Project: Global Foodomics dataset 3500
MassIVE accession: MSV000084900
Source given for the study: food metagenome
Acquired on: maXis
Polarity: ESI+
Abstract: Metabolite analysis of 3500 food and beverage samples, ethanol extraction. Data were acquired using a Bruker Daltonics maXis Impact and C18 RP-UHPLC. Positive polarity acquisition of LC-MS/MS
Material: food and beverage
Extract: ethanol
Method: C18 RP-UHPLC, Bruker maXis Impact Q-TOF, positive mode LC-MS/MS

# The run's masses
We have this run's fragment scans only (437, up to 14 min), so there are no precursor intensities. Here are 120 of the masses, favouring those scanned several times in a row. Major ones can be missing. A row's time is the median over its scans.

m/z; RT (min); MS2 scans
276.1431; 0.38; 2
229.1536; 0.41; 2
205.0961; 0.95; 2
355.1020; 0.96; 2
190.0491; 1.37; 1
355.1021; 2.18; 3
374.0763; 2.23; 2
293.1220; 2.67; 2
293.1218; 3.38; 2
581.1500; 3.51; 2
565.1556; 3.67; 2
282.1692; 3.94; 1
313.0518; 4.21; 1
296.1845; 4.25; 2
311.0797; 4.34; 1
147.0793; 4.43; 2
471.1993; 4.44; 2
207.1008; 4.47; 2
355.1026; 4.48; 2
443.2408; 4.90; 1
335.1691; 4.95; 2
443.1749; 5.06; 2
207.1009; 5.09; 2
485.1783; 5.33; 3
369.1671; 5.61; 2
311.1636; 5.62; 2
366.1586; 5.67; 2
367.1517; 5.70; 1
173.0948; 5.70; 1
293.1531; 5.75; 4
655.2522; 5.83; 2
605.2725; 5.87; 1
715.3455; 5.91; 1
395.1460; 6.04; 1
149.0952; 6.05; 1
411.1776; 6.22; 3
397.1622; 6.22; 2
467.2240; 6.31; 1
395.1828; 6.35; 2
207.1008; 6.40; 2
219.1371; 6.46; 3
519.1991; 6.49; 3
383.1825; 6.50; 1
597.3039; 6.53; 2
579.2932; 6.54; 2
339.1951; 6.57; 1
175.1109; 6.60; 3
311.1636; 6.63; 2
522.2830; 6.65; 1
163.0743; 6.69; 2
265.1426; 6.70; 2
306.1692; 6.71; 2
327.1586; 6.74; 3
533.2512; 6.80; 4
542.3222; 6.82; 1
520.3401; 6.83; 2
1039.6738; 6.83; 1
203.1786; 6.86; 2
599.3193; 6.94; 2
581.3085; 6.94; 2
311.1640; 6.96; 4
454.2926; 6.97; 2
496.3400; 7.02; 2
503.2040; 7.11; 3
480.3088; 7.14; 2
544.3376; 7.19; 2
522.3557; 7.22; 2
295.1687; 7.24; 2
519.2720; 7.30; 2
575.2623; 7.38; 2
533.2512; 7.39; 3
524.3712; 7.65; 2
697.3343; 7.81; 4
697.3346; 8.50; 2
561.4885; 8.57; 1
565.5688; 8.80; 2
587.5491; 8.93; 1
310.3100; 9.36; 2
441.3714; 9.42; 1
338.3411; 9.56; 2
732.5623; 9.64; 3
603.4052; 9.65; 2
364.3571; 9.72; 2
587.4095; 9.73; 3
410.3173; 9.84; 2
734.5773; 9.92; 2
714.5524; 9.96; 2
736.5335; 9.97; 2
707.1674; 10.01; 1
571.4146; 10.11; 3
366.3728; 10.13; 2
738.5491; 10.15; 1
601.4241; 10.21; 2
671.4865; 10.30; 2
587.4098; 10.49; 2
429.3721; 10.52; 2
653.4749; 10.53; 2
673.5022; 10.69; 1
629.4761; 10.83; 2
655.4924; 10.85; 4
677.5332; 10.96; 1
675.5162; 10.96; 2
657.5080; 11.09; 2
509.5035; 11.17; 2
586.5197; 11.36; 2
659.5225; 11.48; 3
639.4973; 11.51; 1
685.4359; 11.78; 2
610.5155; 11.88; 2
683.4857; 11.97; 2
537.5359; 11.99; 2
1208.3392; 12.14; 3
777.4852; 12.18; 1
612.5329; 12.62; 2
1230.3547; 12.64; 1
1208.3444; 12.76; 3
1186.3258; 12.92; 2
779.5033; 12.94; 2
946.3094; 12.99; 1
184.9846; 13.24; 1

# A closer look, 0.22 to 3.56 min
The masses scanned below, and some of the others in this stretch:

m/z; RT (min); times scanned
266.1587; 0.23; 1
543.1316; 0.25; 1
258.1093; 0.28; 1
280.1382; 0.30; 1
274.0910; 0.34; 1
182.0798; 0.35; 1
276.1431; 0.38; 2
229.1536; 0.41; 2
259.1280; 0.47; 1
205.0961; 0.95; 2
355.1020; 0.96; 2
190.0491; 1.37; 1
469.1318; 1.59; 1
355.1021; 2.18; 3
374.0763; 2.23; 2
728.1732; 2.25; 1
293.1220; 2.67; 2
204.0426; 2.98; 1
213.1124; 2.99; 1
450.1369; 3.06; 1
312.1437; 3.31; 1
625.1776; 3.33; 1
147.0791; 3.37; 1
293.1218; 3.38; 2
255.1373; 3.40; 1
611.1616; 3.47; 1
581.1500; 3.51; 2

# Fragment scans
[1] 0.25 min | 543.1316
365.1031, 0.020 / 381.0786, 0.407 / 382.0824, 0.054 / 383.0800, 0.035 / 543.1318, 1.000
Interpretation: Ion C21H28NaO15+, likely [M+Na]+ of C21H28O15; structure open. A better scan would help confirm this. Confidence 0.81.

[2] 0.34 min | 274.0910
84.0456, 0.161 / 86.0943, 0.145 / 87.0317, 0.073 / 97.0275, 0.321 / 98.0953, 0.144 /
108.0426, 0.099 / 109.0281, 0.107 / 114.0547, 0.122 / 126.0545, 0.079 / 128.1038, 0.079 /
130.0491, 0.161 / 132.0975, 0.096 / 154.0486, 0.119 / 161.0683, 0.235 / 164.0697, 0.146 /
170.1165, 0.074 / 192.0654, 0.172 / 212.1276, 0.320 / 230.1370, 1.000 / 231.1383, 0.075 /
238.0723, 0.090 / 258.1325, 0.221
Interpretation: The ion is C11H16NO7+. A better scan would help confirm this.

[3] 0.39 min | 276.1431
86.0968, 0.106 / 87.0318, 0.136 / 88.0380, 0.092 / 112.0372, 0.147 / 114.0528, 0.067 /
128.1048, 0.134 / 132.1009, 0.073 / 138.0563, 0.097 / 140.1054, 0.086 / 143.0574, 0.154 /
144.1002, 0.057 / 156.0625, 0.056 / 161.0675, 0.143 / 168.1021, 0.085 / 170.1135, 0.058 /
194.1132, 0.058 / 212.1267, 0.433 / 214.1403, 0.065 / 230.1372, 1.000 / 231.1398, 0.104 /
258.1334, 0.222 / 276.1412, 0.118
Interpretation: The ion is C12H22NO6+. Confidence 1.00.
Peaks: 86.0968: C5H12N+ (loss of C7H10O6); 88.0380: C3H6NO2+ (loss of C9H16O4); 112.0372: C5H6NO2+ (loss of C7H16O4); 114.0528: C5H8NO2+ (loss of C7H14O4); 128.1048: C7H14NO+ (loss of C5H8O5); 132.1009: C6H14NO2+ (loss of C6H8O4); 140.1054: C8H14NO+ (loss of C4H8O5); 144.1002: C7H14NO2+ (loss of C5H8O4); 168.1021: C9H14NO2+ (loss of C3H8O4); 212.1267: C11H18NO3+ (loss of CH2O2 + H2O); 214.1403: C11H20NO3+ (loss of CH2O3); 230.1372: C11H20NO4+ (loss of CH2O2); 258.1334: C12H20NO5+ (loss of H2O); 276.1412: C12H22NO6+ precursor

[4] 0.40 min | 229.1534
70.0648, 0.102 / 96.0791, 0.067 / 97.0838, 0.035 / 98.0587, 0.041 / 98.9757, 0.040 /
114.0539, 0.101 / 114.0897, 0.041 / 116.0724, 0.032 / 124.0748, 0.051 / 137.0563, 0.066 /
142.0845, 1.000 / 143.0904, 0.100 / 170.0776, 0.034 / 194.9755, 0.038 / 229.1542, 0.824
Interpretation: [M]+ of C11H21N2O3; best candidate, uncertain: Tmap, CC(C(=O)N1CCCC1C(=O)[O-])[N+](C)(C)C. Confidence 0.68.
Ranked candidates: Tmap, CC(C(=O)N1CCCC1C(=O)[O-])[N+](C)(C)C as [M]+ 68%; C[N+](C)(C)CCC(=O)N1CCCC1C(=O)O as [M]+ (in silico) 3%; not listed 29%
Peaks: 70.0648: C4H8N+ (loss of C7H13NO3); 96.0791: C6H10N+ (loss of C5H11NO3); 98.0587: C5H8NO+ (loss of C6H13NO2); 114.0539: C5H8NO2+ (loss of C6H13NO); 114.0897: C6H12NO+ (loss of C5H9NO2); 124.0748: C7H10NO+ (loss of C4H11NO2); 142.0845: C7H12NO2+ (loss of C4H9NO); 229.1542: C11H21N2O3+ precursor

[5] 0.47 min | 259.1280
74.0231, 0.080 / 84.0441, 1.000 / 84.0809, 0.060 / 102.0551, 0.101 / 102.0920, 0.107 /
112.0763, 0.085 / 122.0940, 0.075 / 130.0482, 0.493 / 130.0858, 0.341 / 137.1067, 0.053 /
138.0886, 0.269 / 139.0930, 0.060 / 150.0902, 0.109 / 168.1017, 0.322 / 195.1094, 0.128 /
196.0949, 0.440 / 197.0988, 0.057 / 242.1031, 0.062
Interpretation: Ion C11H19N2O5+, likely [M+H]+ of C11H18N2O5; structure open. Confidence 0.85.
Ranked candidates for C11H18N2O5 [M+H]+: C=C(C)CC(NC(=O)CCC(N)C(=O)O)C(=O)O (in silico) 12%; not listed 88%
Peaks: 74.0231: C2H4NO2+ (loss of C9H15NO3); 84.0441: C4H6NO+ (loss of C7H13NO4); 84.0809: C5H10N+ (loss of C6H9NO5); 102.0551: C4H8NO2+ (loss of C7H11NO3); 102.0920: C5H12NO+ (loss of C6H7NO4); 112.0763: C6H10NO+ (loss of C5H9NO4); 122.0940: C8H12N+ (loss of C3H7NO5); 130.0482: C5H8NO3+ (loss of C6H11NO2); 130.0858: C6H12NO2+ (loss of C5H7NO3); 137.1067: C8H13N2+ (loss of C3H6O5); 138.0886: C8H12NO+ (loss of C3H7NO4); 150.0902: C9H12NO+ (loss of C2H7NO4); 168.1017: C9H14NO2+ (loss of C2H5NO3); 196.0949: C10H14NO3+ (loss of CH5NO2); 242.1031: C11H16NO5+ (loss of NH3)

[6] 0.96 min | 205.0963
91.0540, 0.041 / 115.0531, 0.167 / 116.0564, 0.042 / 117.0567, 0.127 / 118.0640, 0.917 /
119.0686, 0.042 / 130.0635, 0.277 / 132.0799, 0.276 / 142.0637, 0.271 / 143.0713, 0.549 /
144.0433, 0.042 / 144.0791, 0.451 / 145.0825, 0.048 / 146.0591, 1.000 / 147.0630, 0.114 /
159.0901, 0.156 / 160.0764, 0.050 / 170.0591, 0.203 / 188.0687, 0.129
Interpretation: [M+H]+, C11H12N2O2, c12ccccc1[nH]cc2CC(N)C(=O)O, Tryptophan [level 2].
Peaks: 91.0540: C7H7+ (loss of C4H6N2O2); 115.0531: C9H7+ (loss of C2H6N2O2); 118.0640: C8H8N+ (piece *c1c[nH]c2ccccc12); 130.0635: C9H8N+ indolylmethyl (quinolinium); 132.0799: C9H10N+ (piece *Cc1c[nH]c2ccccc12); 142.0637: C10H8N+ (loss of CH5NO2); 144.0791: C10H10N+ (loss of CH3NO2); 146.0591: C9H8NO+ (loss of C2H5NO); 159.0901: C10H11N2+ tryptophan immonium; 170.0591: C11H8NO+ (loss of H2O + NH3); 188.0687: C11H10NO2+ (loss of NH3)

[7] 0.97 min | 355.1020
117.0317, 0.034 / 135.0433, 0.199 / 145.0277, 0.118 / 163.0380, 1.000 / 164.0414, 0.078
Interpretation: [M+H]+, C16H18O9, O=C(C=Cc1ccc(O)c(O)c1)OC1CC(O)(C(=O)O)CC(O)C1O, Chlorogenic Acid [level 2] The isomer Cryptochlorogenic acid (O=C(C=Cc1ccc(O)c(O)c1)OC1C(O)CC(O)(C(=O)O)CC1O) fits about as well.
Peaks: 117.0317: C8H5O+; 135.0433: C8H7O2+; 145.0277: C9H5O2+; 163.0380: C9H7O3+ (loss of C7H12O6)

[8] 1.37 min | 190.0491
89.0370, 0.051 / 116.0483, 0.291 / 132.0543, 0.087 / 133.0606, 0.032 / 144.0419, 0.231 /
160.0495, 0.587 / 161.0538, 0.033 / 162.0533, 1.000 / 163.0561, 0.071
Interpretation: Likely Kynurenic acid, O=C(O)c1cc(=O)c2ccccc2[nH]1 (C10H7NO3, [M+H]+). Confidence 0.76.
Ranked candidates for C10H7NO3 [M+H]+: Kynurenic acid, O=C(O)c1cc(=O)c2ccccc2[nH]1 76%; 8-hydroxy-2-quinolinecarboxylic acid, O=C(O)c1ccc2cccc(O)c2n1 5%; not listed 19%
Peaks: 89.0370: C7H5+ (loss of C3H3NO3); 116.0483: C8H6N+ (loss of C2H2O3); 144.0419: C9H6NO+ (loss of CH2O2); 162.0533: C9H8NO2+ (loss of CO)

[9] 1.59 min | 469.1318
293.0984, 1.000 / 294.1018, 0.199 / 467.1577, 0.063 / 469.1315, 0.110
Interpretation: Tentative composition C19H26NaO12+. Confidence 0.72.
Peaks: 293.0984: C13H18NaO6+ (loss of C6H8O6); 469.1315: C19H26NaO12+ precursor

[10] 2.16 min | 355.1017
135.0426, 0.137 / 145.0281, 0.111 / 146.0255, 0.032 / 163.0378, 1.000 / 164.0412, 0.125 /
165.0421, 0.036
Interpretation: Level 2: Chlorogenic Acid | C16H18O9 | [M+H]+ | O=C(C=Cc1ccc(O)c(O)c1)OC1CC(O)(C(=O)O)CC(O)C1O The isomer Cryptochlorogenic acid (O=C(C=Cc1ccc(O)c(O)c1)OC1C(O)CC(O)(C(=O)O)CC1O) fits about as well.
Peaks: 135.0426: C8H7O2+; 145.0281: C9H5O2+; 163.0378: C9H7O3+ (loss of C7H12O6)

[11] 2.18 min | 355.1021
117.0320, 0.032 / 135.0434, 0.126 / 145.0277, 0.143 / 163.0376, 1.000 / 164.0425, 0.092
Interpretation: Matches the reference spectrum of Chlorogenic Acid. Formula C16H18O9, ion [M+H]+, structure O=C(C=Cc1ccc(O)c(O)c1)OC1CC(O)(C(=O)O)CC(O)C1O. Could also be Cryptochlorogenic acid (O=C(C=Cc1ccc(O)c(O)c1)OC1C(O)CC(O)(C(=O)O)CC1O).
Peaks: 117.0320: C8H5O+; 135.0434: C8H7O2+; 145.0277: C9H5O2+; 163.0376: C9H7O3+ (loss of C7H12O6)

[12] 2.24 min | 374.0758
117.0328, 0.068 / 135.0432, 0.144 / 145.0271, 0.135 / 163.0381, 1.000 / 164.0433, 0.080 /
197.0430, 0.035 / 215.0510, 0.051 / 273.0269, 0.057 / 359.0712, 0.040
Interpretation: Unknown.

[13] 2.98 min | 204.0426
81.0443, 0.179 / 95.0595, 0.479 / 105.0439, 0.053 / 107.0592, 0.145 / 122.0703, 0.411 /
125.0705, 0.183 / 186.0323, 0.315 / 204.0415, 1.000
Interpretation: Ion C6H10N3O3S+, likely [M+H]+ of C6H9N3O3S; structure open. Confidence 0.90.
Peaks: 81.0443: C4H5N2+ (loss of C2H5NO3S); 95.0595: C5H7N2+ (loss of CH3NO3S); 105.0439: C6H5N2+; 107.0592: C6H7N2+ (loss of H3NO3S); 122.0703: C6H8N3+ (loss of H2O3S); 125.0705: C6H9N2O+ (loss of HNO2S); 186.0323: C6H8N3O2S+ (loss of H2O); 204.0415: C6H10N3O3S+ precursor

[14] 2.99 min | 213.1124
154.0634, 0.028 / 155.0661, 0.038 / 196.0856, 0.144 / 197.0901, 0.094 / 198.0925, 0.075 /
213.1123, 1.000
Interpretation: The ion is C12H13N4+. A better scan would help confirm this.

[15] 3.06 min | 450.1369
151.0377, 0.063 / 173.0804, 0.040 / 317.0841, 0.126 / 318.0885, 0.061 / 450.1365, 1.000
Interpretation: [M+Na]+ of C19H25NO10; a weak lead is Vicianin, N#CC(OC1OC(COC2OCC(O)C(O)C2O)C(O)C(O)C1O)c1ccccc1 or something close to it. Confidence 0.52.
Peaks: 151.0377: C8H7O3+; 173.0804: C8H13O4+; 450.1365: C19H25NNaO10+ precursor

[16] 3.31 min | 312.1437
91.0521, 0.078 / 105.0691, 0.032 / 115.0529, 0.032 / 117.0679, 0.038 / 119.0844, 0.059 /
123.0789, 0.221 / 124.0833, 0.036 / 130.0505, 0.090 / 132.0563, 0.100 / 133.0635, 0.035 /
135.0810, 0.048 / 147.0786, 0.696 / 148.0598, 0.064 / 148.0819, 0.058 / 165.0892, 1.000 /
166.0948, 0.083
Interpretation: Tentative composition C15H22NO6+. Confidence 0.76.
Peaks: 91.0521: C7H7+; 119.0844: C9H11+ (loss of C6H11NO6); 123.0789: C8H11O+ (loss of C7H11NO5); 130.0505: C5H8NO3+ (loss of C10H14O3); 135.0810: C9H11O+ (loss of C6H11NO5); 147.0786: C10H11O+ (loss of C5H11NO5); 148.0598: C5H10NO4+ (loss of C10H12O2); 165.0892: C10H13O2+ (loss of C5H9NO4)

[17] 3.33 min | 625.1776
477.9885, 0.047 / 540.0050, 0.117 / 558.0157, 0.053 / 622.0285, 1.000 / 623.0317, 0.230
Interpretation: The ion is C28H33O16+. Much of the strong signal is not assigned to this ion.

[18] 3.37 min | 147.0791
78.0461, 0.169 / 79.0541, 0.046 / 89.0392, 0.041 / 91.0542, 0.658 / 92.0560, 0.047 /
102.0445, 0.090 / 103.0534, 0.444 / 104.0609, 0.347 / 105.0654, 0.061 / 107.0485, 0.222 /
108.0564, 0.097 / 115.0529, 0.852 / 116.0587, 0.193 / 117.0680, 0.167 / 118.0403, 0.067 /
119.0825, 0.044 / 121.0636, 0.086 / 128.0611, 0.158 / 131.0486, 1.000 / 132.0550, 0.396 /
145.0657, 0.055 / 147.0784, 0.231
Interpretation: The ion is C10H11O+. Confidence 1.00.
Peaks: 79.0541: C6H7+ (loss of C4H4O); 89.0392: C7H5+ (loss of C3H6O); 91.0542: C7H7+ (loss of C3H4O); 103.0534: C8H7+ (loss of C2H4O); 107.0485: C7H7O+ (loss of C3H4); 115.0529: C9H7+ (loss of CH4O); 117.0680: C9H9+ (loss of CH2O); 121.0636: C8H9O+ (loss of C2H2); 131.0486: C9H7O+ (loss of CH4); 147.0784: C10H11O+ precursor

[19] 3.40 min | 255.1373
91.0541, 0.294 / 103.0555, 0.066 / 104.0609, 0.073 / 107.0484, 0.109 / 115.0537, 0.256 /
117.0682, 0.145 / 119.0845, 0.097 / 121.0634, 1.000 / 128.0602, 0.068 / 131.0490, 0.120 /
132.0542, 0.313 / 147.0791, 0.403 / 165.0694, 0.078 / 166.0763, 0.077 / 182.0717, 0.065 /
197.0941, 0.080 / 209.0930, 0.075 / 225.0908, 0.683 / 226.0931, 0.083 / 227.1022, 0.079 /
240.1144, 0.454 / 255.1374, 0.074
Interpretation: The ion is C17H19O2+. Confidence 1.00.
Peaks: 91.0541: C7H7+ (loss of C10H12O2); 107.0484: C7H7O+ (loss of C10H12O); 115.0537: C9H7+ (loss of C8H12O2); 117.0682: C9H9+ (loss of C8H10O2); 119.0845: C9H11+ (loss of C8H8O2); 121.0634: C8H9O+ (loss of C9H10O); 131.0490: C9H7O+ (loss of C8H12O); 147.0791: C10H11O+ (loss of C7H8O); 165.0694: C13H9+ (loss of C4H10O2); 197.0941: C14H13O+ (loss of C3H6O); 209.0930: C15H13O+ (loss of C2H6O); 225.0908: C15H13O2+ (loss of C2H6); 255.1374: C17H19O2+ precursor

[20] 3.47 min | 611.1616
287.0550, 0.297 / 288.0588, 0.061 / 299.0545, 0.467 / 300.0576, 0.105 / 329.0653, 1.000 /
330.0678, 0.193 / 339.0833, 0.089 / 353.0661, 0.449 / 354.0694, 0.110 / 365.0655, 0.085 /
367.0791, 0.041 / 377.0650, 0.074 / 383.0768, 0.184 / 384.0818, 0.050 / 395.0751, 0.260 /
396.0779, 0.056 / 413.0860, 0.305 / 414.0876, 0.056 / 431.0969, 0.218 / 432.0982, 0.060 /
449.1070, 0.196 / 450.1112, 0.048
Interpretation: The ion is C27H31O16+. Confidence 1.00.
Peaks: 287.0550: C15H11O6+; 299.0545: C16H11O6+; 329.0653: C17H13O7+; 339.0833: C19H15O6+; 365.0655: C13H17O12+; 367.0791: C20H15O7+; 377.0650: C14H17O12+; 395.0751: C14H19O13+; 431.0969: C21H19O10+ (loss of C6H12O6); 449.1070: C21H21O11+ (loss of C6H10O5)

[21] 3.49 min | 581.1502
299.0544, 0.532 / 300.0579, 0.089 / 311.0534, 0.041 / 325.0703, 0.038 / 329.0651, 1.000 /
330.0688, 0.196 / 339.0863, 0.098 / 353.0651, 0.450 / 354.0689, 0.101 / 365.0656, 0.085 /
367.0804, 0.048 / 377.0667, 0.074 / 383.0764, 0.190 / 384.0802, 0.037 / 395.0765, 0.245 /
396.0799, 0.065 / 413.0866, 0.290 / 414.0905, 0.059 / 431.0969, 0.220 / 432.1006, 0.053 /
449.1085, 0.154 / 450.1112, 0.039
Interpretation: The ion is C26H29O15+. Confidence 1.00.
Peaks: 299.0544: C16H11O6+; 311.0534: C17H11O6+; 329.0651: C17H13O7+; 365.0656: C13H17O12+; 377.0667: C14H17O12+; 395.0765: C14H19O13+ (loss of C12H10O2); 449.1085: C21H21O11+ (loss of C5H8O4)

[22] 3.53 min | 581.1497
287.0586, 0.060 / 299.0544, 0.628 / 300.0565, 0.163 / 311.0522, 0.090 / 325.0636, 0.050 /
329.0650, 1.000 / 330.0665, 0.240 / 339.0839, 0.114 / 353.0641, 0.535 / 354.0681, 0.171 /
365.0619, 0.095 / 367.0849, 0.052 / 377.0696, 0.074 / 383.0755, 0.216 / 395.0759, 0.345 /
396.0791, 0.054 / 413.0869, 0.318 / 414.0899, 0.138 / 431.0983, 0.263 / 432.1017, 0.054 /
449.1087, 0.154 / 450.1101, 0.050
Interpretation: Formula C26H28O15, ion [M+H]+. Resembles 2''-O-beta-D-Xylopyranosylorientin (O=c1cc(-c2ccc(O)c(O)c2)oc2c(C3OC(CO)C(O)C(O)C3OC3OCC(O)C(O)C3O)c(O)cc(O)c12) but not peak for peak; possibly an isomer.
Peaks: 287.0586: C8H15O11+; 299.0544: C16H11O6+; 311.0522: C17H11O6+; 329.0650: C17H13O7+; 339.0839: C19H15O6+; 353.0641: C19H13O7+; 367.0849: C13H19O12+; 395.0759: C14H19O13+ (loss of C12H10O2); 449.1087: C21H21O11+ (loss of C5H8O4)

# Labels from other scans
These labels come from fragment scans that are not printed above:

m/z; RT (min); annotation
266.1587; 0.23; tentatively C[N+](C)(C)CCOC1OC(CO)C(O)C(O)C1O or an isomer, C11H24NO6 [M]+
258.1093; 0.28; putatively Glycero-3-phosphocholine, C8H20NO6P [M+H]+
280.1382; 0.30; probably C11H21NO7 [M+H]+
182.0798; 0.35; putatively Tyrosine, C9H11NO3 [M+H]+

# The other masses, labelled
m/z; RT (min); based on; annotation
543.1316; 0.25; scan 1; probably C21H28O15 [M+Na]+
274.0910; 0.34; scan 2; probably C11H16NO7+
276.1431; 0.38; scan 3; C12H22NO6+
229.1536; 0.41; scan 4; tentatively Tmap, C11H21N2O3 [M]+
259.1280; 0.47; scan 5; probably C11H18N2O5 [M+H]+
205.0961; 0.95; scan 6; putatively Tryptophan, C11H12N2O2 [M+H]+
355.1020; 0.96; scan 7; putatively Chlorogenic Acid or an isomer, C16H18O9 [M+H]+
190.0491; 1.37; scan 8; likely Kynurenic acid, C10H7NO3 [M+H]+
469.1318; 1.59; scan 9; tentatively C19H26NaO12+
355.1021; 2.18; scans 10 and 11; putatively Chlorogenic Acid or an isomer, C16H18O9 [M+H]+
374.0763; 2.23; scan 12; unknown
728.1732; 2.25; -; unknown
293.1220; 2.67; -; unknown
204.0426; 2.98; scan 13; probably C6H9N3O3S [M+H]+
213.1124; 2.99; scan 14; probably C12H13N4+
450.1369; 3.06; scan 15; tentatively Vicianin or an isomer, C19H25NO10 [M+Na]+
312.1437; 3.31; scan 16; tentatively C15H22NO6+
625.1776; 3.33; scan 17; probably C28H33O16+ (the spectrum may be mixed)
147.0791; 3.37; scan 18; C10H11O+
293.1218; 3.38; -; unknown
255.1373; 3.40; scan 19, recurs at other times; C17H19O2+ (perhaps background, or a peak's tail)
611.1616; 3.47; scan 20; C27H31O16+
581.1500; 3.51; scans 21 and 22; tentatively 2''-O-beta-D-Xylopyranosylorientin or an isomer, C26H28O15 [M+H]+